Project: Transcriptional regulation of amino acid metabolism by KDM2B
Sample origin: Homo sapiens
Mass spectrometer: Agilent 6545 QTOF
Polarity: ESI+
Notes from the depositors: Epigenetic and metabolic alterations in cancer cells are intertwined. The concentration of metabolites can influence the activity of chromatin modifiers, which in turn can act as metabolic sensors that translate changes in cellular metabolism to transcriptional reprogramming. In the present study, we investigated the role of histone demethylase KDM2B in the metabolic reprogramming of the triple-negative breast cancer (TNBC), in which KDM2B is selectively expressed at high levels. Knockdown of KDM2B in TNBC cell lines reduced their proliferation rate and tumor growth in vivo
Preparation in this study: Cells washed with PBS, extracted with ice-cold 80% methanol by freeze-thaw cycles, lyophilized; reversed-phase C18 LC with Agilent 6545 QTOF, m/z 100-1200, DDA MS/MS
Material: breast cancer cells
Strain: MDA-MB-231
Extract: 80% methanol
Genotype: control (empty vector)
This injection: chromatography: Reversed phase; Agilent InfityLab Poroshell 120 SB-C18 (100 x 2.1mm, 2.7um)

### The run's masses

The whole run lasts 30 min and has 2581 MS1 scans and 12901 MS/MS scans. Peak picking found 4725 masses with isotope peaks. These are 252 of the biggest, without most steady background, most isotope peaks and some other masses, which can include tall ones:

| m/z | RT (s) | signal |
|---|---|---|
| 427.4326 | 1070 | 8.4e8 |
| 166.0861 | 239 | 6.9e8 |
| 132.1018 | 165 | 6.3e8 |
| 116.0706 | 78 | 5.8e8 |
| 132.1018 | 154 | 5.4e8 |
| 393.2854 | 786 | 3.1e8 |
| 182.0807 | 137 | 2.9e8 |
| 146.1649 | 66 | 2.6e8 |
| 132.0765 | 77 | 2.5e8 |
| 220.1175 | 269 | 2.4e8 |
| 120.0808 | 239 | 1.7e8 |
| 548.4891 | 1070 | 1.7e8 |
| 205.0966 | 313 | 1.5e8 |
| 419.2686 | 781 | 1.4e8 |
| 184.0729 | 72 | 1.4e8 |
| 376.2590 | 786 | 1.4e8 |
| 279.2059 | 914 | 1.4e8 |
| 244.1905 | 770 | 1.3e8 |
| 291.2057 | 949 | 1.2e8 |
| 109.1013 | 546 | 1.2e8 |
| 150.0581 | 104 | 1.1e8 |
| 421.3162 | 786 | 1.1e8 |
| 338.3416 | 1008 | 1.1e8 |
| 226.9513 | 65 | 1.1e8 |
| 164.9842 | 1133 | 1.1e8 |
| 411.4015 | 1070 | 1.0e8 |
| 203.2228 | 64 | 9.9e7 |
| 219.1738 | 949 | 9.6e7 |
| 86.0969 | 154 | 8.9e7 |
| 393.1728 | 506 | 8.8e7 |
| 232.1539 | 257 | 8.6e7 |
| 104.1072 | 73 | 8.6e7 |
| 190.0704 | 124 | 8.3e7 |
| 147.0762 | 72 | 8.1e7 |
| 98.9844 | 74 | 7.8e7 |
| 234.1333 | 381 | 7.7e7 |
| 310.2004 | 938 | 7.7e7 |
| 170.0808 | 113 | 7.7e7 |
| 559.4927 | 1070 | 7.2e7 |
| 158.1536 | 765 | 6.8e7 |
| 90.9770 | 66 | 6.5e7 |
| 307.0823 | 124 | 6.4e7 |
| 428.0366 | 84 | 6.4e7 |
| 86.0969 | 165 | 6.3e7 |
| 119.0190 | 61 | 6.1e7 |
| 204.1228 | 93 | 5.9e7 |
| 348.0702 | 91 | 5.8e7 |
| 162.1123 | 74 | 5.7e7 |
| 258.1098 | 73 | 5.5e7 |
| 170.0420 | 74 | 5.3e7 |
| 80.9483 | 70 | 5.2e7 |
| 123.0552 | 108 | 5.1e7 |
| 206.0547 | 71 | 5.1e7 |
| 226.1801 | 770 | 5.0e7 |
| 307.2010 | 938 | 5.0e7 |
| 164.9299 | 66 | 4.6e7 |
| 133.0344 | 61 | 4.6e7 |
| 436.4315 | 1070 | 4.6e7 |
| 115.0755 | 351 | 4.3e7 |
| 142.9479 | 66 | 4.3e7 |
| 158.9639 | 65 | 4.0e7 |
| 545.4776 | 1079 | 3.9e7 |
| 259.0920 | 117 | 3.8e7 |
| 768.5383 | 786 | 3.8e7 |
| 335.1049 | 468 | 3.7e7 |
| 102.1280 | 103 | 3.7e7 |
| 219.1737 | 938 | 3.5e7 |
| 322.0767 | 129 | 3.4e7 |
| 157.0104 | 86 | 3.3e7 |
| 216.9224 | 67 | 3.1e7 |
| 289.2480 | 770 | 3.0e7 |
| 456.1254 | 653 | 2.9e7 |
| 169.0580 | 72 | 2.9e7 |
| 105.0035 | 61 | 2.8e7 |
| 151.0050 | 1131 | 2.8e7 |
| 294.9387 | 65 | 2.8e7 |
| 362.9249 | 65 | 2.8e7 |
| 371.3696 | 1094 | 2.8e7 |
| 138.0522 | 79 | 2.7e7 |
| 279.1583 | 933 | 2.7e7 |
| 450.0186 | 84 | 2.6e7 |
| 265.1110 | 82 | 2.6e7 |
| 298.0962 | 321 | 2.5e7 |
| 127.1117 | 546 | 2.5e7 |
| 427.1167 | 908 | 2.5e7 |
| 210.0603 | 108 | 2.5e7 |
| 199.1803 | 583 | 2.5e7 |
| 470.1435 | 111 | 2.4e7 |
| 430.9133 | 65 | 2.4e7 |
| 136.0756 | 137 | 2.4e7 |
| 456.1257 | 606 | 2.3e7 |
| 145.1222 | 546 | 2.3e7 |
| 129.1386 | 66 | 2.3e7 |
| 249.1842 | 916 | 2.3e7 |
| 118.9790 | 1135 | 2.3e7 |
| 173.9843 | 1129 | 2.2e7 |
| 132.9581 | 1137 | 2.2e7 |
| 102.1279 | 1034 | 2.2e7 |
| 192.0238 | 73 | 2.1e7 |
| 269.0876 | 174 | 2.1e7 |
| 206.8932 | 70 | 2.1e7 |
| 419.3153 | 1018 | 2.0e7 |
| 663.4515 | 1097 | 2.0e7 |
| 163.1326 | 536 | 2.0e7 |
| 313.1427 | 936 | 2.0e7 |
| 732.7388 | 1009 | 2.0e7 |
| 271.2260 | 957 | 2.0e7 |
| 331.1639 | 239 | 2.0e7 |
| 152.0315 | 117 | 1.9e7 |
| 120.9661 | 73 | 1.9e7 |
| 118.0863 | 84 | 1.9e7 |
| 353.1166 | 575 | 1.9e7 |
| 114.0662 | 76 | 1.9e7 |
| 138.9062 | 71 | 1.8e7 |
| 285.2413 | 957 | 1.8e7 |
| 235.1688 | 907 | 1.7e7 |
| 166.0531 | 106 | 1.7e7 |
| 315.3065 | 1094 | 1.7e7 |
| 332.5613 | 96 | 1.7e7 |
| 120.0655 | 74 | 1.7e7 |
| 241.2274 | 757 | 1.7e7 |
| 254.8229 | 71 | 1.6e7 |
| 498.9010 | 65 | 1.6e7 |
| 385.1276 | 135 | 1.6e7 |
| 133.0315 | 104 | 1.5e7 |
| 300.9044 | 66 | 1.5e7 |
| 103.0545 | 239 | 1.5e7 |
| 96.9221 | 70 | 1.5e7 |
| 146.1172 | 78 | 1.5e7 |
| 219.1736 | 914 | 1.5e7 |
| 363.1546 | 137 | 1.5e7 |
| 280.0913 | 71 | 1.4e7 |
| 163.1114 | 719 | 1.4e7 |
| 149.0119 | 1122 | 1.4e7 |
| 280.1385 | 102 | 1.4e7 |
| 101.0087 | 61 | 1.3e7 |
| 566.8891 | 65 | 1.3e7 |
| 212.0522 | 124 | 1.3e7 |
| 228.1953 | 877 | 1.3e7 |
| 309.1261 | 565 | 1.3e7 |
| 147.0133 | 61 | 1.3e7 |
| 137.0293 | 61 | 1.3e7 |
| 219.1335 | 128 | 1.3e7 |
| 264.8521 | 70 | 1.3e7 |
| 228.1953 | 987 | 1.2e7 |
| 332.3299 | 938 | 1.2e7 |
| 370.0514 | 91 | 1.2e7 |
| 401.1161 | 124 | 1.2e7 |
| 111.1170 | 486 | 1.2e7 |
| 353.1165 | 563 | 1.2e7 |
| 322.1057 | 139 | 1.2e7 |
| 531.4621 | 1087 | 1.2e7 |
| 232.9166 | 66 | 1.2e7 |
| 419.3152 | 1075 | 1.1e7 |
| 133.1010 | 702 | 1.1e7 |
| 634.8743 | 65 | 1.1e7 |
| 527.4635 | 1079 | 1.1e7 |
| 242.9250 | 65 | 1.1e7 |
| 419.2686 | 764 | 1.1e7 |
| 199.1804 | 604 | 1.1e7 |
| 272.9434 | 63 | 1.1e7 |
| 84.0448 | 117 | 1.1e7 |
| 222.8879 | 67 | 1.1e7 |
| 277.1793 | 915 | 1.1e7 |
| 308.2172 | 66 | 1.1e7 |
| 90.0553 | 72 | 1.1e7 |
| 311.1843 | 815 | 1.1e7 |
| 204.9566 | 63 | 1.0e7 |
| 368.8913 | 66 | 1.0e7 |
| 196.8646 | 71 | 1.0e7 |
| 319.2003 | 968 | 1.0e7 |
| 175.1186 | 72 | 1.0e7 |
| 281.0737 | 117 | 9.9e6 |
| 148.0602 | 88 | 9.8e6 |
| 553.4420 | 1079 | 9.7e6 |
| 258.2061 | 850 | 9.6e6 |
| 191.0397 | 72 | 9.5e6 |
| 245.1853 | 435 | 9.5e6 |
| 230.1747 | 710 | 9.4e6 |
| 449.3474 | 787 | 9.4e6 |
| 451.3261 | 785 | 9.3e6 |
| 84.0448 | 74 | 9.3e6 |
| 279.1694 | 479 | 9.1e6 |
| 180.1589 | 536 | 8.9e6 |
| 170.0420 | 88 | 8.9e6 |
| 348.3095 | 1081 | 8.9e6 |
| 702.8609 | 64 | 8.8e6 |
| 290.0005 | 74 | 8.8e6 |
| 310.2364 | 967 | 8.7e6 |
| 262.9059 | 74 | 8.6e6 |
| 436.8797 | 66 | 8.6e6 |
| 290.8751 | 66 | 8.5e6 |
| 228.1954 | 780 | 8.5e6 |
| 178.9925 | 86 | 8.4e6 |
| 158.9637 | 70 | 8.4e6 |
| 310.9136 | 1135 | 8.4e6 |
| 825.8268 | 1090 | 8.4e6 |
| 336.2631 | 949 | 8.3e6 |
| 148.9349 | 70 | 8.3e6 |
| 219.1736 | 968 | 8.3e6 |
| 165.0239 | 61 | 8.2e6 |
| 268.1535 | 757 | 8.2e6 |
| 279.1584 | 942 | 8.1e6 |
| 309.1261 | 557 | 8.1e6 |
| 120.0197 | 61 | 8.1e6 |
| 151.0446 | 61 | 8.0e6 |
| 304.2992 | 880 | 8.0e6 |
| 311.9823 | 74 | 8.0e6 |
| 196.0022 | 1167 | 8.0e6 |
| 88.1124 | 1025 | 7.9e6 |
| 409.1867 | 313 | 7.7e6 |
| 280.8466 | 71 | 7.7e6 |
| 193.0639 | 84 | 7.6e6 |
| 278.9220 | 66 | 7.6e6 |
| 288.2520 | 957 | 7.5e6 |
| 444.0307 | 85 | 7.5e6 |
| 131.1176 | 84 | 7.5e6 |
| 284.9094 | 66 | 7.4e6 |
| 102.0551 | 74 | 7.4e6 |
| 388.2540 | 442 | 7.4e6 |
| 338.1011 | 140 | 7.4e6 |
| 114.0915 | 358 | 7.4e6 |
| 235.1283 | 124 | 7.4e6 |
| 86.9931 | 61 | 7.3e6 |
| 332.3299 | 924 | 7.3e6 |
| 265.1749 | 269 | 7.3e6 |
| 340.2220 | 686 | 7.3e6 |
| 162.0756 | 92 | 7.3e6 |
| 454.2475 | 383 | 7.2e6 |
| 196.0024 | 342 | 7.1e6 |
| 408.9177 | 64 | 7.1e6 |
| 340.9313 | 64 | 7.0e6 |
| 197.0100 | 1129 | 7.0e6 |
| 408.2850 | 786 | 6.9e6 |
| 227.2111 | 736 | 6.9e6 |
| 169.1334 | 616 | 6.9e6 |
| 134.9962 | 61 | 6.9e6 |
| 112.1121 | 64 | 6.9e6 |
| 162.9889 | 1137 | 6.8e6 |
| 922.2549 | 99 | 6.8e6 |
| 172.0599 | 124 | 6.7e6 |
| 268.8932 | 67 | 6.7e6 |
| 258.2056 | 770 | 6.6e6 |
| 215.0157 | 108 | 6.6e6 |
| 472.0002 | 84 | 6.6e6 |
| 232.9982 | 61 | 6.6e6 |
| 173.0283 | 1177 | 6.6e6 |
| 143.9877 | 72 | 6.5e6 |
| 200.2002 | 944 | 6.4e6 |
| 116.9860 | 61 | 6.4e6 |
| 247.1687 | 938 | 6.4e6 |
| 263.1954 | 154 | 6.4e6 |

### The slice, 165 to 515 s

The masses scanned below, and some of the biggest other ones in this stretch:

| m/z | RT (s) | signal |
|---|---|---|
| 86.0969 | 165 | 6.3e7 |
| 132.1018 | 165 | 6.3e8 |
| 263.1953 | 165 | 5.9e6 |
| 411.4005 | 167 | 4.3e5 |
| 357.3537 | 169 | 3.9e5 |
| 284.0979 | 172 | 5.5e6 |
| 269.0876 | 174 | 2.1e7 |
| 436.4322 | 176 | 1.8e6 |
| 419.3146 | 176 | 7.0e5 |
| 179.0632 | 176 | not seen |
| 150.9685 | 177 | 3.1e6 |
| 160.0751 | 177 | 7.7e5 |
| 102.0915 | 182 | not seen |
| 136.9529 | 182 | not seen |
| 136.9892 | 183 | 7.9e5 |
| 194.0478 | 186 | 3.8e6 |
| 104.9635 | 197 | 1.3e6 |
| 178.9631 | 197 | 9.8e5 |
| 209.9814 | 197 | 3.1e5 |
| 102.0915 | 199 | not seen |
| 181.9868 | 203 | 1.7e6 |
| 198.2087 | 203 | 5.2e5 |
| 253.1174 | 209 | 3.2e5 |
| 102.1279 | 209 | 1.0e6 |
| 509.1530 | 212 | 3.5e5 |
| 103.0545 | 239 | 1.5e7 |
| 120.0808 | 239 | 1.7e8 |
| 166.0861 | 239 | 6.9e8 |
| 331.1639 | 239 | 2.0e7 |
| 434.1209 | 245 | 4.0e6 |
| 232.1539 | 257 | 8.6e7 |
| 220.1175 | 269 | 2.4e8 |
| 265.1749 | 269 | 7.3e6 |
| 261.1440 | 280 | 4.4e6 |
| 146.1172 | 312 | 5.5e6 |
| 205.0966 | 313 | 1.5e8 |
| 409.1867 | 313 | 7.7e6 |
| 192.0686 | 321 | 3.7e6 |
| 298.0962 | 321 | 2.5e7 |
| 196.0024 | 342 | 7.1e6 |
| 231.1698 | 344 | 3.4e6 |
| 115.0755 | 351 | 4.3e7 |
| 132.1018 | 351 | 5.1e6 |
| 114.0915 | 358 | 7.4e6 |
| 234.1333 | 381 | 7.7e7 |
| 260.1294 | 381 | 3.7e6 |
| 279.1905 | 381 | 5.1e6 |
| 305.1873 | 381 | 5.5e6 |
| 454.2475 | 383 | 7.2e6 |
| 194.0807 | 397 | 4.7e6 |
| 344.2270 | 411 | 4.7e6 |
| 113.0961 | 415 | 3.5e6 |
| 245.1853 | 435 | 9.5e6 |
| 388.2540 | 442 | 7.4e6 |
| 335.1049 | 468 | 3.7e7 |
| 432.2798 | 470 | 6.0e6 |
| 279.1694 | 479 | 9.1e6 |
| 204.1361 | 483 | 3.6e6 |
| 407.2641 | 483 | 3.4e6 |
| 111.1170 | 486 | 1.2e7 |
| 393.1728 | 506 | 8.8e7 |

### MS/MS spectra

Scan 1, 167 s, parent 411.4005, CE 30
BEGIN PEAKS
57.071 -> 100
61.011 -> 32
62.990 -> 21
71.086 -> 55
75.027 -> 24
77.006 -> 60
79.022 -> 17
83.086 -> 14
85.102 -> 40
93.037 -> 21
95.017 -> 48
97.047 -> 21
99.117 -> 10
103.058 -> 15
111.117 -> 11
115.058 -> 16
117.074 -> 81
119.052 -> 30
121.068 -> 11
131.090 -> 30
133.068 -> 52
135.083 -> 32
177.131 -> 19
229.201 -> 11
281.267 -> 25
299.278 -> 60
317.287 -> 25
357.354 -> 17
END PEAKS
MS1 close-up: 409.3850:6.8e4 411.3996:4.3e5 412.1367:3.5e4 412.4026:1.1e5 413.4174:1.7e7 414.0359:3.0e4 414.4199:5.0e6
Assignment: Low-mass fragments fit 99.117 C7H15+, 85.102 C6H13+, 83.086 C6H11+, 71.086 C5H11+. No formula scored well. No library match.

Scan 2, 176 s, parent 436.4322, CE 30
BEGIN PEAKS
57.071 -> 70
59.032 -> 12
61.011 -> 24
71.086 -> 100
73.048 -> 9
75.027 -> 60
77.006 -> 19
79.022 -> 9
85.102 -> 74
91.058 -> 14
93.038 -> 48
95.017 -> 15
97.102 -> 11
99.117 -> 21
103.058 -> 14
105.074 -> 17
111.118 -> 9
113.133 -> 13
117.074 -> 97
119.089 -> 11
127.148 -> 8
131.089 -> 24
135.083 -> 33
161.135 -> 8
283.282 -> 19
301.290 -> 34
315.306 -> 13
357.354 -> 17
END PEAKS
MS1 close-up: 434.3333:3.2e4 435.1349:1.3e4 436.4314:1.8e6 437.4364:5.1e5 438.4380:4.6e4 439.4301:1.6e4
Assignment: Low-mass fragments fit 113.133 C8H17+, 99.117 C7H15+, 97.102 C7H13+, 85.102 C6H13+, 71.086 C5H11+. No formula scored well. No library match.

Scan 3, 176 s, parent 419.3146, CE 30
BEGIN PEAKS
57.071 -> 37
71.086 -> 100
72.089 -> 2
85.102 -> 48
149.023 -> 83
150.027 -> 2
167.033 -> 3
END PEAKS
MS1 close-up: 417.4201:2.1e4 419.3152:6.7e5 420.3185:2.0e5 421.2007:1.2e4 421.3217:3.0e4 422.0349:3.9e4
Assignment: Candidate ion formulas, none certain: C26H43O4+ 0.91. Under C26H43O4+: fragment formulas: 149.023 C8H5O3+, 85.102 C6H13+, 71.086 C5H11+, 57.071 C4H9+. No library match.

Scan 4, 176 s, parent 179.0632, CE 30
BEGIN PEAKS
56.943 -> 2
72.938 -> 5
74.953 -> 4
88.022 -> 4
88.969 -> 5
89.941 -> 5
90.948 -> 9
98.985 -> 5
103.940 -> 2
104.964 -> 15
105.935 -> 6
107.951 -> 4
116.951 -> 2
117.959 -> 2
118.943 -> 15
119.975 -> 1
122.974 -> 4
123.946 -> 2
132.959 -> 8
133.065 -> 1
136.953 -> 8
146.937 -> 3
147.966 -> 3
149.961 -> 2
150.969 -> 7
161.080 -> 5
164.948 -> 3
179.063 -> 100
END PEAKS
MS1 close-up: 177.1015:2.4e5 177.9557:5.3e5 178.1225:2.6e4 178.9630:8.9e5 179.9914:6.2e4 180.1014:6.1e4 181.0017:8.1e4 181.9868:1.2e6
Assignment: Likely inorganic or metal-containing ion. Estimated probability 0.80.

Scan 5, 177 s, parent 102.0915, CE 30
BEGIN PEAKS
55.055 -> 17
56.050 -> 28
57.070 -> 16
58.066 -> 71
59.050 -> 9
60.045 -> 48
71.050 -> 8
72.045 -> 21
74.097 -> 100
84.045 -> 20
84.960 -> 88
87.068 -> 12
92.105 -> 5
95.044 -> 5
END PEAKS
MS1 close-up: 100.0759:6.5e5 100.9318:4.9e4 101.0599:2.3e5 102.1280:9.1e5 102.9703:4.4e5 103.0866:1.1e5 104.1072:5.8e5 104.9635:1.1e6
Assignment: Losses from the precursor: CO to 74.097, C3H6 to 60.045, CH3NO to 57.070, C2H6O to 56.050. Best ion formula, uncertain: C5H12NO+. Estimated probability 0.84.

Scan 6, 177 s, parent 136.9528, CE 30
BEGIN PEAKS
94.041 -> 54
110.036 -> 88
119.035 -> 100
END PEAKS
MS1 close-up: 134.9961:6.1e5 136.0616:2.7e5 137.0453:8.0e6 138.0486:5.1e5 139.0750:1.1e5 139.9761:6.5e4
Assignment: Likely inorganic or metal-containing ion. This scan alone may not settle the call. Estimated probability 0.78.

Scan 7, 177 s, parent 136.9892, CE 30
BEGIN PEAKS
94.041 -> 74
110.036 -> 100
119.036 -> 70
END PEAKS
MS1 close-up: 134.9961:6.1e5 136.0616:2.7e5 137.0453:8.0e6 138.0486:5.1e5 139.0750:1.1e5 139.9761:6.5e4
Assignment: Likely inorganic or metal-containing ion. This scan alone may not settle the call. Estimated probability 0.78.

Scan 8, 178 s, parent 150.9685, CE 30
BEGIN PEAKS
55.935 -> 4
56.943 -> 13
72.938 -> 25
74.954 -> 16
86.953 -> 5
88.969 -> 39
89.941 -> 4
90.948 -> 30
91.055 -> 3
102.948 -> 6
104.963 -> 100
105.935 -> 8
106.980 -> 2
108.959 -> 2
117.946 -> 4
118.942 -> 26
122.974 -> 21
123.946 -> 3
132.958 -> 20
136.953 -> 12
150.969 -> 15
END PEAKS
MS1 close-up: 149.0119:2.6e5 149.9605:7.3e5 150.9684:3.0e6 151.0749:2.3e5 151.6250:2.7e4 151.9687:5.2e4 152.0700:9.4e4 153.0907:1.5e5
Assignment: Likely inorganic or metal-containing ion. Estimated probability 0.80.

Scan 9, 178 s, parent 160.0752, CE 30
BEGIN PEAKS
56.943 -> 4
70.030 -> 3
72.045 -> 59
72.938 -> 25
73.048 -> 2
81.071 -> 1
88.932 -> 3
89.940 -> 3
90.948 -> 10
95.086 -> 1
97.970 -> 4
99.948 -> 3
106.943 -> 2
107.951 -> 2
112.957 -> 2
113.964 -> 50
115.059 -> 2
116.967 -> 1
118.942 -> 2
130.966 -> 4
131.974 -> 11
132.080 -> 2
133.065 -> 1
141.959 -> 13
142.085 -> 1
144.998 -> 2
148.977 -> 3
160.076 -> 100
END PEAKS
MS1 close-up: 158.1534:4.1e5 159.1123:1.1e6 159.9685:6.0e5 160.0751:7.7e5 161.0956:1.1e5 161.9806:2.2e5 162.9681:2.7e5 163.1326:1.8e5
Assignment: Peaks explained: 72.045 C3H6NO+, 70.030 C3H4NO+. Best ion formula, uncertain: C10H10NO+.

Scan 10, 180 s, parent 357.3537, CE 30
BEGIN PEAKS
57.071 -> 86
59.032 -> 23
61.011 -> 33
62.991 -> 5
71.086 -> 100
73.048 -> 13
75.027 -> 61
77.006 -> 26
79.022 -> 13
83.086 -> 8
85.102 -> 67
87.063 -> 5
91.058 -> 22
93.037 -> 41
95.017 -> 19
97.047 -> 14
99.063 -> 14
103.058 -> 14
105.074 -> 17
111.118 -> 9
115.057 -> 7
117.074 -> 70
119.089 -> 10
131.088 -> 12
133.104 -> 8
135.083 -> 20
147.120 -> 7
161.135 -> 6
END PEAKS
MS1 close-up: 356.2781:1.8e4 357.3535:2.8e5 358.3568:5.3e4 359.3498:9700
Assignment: Low-mass fragments fit 111.118 C8H15+, 85.102 C6H13+, 83.086 C6H11+, 71.086 C5H11+. No formula scored well. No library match.

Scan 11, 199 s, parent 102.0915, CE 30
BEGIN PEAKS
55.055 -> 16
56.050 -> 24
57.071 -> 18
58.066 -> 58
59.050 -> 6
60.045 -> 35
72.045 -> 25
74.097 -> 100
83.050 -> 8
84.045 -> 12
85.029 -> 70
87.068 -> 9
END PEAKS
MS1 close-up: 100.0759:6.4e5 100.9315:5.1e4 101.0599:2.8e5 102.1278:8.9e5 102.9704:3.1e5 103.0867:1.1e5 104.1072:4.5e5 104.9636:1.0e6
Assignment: Assigned product ions: 74.097 C4H12N+, 72.045 C3H6NO+, 60.045 C2H6NO+, 58.066 C3H8N+. The ion is C5H12NO+. Estimated probability 0.93.

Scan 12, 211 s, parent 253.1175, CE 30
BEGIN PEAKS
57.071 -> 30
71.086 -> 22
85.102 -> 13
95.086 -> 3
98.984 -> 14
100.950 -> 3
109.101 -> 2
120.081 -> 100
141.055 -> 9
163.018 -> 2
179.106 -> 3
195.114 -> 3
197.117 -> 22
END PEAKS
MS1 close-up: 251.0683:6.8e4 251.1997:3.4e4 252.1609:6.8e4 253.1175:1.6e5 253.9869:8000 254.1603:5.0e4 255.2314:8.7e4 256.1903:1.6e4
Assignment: Assigned ions: 120.081 C8H10N+, 57.071 C4H9+. Ion C12H17N2O4+, likely [M+H]+ of C12H16N2O4; structure open. Estimated probability 0.94. Class: Carboxylic acids and derivatives.
Structure candidates for C12H16N2O4 [M+H]+, most likely first: H-Phe-Ser-OH, NC(Cc1ccccc1)C(=O)NC(CO)C(=O)O (0.35) | other (0.65)

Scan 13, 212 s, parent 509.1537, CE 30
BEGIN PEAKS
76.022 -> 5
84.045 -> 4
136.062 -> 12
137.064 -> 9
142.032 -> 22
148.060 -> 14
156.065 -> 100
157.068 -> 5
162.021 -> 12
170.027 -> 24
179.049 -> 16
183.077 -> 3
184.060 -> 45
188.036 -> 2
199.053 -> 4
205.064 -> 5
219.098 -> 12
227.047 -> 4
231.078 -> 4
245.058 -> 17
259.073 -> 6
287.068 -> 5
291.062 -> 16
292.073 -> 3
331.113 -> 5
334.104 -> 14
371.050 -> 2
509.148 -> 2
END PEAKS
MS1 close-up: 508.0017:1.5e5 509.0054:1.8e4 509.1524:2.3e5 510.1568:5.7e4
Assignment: Ion C18H29N4O11S+, likely [M+H]+ of C18H28N4O11S; structure open. Estimated probability 0.96. Class: Carboxylic acids and derivatives.

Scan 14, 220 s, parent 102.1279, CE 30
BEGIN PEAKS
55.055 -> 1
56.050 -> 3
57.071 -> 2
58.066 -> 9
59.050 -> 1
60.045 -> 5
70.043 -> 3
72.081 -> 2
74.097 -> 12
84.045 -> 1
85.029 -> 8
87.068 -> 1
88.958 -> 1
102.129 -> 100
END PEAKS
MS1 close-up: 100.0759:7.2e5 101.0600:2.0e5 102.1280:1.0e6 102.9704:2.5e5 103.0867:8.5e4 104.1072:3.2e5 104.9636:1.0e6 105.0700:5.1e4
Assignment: Assigned product ions: 74.097 C4H12N+, 72.081 C4H10N+, 58.066 C3H8N+. Ion C6H16N+, likely [M+H]+ of C6H15N; structure open. Estimated probability 0.97. Class: Organonitrogen compounds.
Structure candidates for C6H15N [M+H]+, most likely first: Triethylamine, CCN(CC)CC (0.52) | hexylamine, CCCCCCN (0.05) | other (0.43)

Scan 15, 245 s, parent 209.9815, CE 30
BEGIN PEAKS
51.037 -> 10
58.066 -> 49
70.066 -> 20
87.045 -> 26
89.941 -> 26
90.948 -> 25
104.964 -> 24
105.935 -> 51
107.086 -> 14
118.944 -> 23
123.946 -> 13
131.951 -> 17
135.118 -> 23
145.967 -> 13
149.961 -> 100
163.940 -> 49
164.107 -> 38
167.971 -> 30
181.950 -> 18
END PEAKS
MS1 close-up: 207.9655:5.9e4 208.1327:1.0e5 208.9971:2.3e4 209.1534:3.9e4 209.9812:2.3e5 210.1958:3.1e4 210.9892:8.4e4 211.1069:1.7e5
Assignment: Likely inorganic or metal-containing ion. Estimated probability 0.80.

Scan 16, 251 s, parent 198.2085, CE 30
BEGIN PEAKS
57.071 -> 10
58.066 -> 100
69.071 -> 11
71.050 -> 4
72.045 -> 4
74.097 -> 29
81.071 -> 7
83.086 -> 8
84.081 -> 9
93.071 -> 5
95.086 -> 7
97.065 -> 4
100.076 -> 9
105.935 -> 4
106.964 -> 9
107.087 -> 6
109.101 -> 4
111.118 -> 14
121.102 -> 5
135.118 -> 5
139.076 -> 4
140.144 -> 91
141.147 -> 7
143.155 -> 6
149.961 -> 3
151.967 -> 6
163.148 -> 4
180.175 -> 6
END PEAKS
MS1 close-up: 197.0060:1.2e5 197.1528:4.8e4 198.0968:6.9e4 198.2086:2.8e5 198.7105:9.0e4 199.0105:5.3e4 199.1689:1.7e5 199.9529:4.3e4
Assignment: Low-mass fragments fit 143.155 C8H19N2+, 140.144 C9H18N+. No formula scored well. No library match.

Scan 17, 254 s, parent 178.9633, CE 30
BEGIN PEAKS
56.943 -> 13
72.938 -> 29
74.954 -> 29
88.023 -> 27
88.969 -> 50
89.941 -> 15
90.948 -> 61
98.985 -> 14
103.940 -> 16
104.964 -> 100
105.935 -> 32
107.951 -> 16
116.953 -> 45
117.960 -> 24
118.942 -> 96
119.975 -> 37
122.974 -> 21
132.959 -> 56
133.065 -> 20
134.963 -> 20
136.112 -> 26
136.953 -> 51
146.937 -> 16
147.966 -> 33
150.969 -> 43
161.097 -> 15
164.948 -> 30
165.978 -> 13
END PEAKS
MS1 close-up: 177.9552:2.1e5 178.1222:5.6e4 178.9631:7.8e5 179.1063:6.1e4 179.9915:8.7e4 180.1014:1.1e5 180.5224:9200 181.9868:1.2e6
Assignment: Likely inorganic or metal-containing ion. Estimated probability 0.80.

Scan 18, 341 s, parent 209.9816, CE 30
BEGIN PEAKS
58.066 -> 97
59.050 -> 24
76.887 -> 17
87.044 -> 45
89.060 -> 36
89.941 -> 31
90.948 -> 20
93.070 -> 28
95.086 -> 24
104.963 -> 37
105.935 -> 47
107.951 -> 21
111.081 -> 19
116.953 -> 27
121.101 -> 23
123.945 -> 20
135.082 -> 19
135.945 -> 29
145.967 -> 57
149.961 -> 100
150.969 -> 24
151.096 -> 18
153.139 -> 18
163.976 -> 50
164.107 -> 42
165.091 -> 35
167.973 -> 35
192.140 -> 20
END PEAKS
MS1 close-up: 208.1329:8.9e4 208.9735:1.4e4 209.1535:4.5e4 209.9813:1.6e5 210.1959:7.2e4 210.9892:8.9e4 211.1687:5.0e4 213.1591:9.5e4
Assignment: Reads as iron adduct ion (FeC5H9NO3Na+). Estimated probability 0.67.

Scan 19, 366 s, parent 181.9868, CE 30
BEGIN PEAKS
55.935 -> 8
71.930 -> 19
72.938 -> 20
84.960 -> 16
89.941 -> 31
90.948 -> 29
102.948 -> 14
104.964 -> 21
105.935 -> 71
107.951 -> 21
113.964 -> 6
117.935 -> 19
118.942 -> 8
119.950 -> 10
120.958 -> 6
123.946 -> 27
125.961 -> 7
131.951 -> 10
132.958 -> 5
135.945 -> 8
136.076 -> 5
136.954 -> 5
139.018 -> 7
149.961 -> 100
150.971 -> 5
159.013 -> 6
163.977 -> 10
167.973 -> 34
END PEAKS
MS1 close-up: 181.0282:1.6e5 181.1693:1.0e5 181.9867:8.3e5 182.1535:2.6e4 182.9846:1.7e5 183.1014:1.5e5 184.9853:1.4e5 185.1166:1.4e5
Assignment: Likely inorganic or metal-containing ion. Estimated probability 0.80.

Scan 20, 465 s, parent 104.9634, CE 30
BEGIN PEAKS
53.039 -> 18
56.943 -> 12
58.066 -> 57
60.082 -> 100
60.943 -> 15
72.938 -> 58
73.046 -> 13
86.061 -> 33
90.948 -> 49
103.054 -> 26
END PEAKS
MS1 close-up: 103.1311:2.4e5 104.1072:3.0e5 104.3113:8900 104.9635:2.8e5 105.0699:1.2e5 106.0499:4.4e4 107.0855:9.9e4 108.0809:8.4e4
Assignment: Reads as iron adduct ion (FeCH5O2+). Estimated probability 0.97.

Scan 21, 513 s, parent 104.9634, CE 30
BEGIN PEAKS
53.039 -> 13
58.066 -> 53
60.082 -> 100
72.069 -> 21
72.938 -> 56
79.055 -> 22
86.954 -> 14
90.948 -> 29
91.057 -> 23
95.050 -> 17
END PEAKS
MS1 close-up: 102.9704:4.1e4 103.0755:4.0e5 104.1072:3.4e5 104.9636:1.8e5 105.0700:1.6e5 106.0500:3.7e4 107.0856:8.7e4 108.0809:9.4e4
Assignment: Reads as iron adduct ion (FeCH5O2+). Estimated probability 0.97.

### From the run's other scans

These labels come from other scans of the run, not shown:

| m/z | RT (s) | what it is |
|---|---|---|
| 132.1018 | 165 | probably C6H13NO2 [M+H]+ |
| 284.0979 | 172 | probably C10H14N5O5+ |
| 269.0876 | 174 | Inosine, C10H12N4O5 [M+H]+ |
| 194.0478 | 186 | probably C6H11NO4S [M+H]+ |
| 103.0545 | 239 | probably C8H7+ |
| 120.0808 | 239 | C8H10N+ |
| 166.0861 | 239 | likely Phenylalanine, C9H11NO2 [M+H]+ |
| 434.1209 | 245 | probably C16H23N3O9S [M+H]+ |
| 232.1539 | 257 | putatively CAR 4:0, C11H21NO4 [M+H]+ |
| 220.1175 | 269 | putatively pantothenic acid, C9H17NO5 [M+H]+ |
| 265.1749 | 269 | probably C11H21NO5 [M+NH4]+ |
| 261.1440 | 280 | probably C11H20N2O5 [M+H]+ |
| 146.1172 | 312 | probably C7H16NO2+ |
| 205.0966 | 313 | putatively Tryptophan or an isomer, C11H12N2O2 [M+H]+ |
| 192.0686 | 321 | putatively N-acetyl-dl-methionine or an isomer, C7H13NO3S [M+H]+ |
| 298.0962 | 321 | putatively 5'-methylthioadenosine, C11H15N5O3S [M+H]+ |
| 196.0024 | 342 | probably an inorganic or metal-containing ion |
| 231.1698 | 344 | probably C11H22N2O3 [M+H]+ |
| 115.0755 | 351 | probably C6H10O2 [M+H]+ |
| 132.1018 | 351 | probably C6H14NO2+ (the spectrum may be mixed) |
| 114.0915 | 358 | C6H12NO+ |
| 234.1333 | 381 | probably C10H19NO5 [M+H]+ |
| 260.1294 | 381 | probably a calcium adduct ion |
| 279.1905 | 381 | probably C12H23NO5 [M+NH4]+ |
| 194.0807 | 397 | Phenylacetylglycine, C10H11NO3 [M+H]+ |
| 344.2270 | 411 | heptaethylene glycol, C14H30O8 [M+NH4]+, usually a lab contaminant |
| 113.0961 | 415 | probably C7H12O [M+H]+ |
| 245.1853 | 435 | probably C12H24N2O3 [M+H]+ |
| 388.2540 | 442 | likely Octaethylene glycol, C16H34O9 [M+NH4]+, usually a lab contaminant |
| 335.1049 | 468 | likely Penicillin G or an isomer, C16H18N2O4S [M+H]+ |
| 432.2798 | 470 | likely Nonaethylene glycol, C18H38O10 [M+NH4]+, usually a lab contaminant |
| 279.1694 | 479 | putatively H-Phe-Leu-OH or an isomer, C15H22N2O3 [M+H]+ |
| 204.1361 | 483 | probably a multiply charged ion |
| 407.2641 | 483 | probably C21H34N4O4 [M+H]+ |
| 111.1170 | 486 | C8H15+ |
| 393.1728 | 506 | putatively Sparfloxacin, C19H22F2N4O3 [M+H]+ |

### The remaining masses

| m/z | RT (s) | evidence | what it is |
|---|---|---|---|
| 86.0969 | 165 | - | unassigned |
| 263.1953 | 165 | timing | probably [2M+H]+ of the molecule that gives 132.1018 (C6H13NO2) |
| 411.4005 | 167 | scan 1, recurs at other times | unassigned (perhaps background, or a peak's tail) |
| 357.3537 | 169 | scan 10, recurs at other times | unassigned (perhaps background, or a peak's tail) |
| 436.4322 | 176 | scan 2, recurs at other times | unassigned (perhaps background, or a peak's tail) |
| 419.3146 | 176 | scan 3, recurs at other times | unassigned (perhaps background, or a peak's tail) |
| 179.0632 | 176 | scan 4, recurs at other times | probably an inorganic or metal-containing ion (not in the survey scan, so doubtful) (perhaps background, or a peak's tail) |
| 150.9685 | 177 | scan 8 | probably an inorganic or metal-containing ion |
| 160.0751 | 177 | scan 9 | tentatively C10H10NO+ |
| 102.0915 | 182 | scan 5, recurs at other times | tentatively C5H12NO+ (not in the survey scan, so doubtful) (perhaps background, or a peak's tail) |
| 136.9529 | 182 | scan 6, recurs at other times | probably an inorganic or metal-containing ion (not in the survey scan, so doubtful) (perhaps background, or a peak's tail) |
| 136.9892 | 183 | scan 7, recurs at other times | probably an inorganic or metal-containing ion (perhaps background, or a peak's tail) |
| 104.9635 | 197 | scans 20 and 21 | probably an iron adduct ion |
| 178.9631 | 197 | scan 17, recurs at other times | probably an inorganic or metal-containing ion (perhaps background, or a peak's tail) |
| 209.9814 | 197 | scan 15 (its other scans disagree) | probably an inorganic or metal-containing ion |
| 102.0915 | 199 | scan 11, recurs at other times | C5H12NO+ (not in the survey scan, so doubtful) (perhaps background, or a peak's tail) |
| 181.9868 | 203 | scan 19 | probably an inorganic or metal-containing ion |
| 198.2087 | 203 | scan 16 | unassigned |
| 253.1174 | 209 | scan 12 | probably C12H16N2O4 [M+H]+ |
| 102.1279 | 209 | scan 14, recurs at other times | probably C6H15N [M+H]+ (perhaps background, or a peak's tail) |
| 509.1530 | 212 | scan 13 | probably C18H28N4O11S [M+H]+ |
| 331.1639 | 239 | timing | probably [2M+H]+ of the molecule that gives 166.0861 (likely Phenylalanine) |
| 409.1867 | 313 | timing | probably [2M+H]+ of the molecule that gives 205.0966 (putatively Tryptophan or an isomer) |
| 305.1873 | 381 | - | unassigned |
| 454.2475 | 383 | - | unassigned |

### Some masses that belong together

- At 165 s, 2 masses probably come from one molecule, C6H13NO2: 132.1018 [M+H]+ and 263.1953 [2M+H]+.
- At 239 s, 2 masses probably come from one molecule, likely Phenylalanine (C9H11NO2): 166.0861 [M+H]+ and 331.1639 [2M+H]+.
- At 313 s, 2 masses probably come from one molecule, putatively Tryptophan or an isomer (C11H12N2O2): 205.0966 [M+H]+ and 409.1867 [2M+H]+.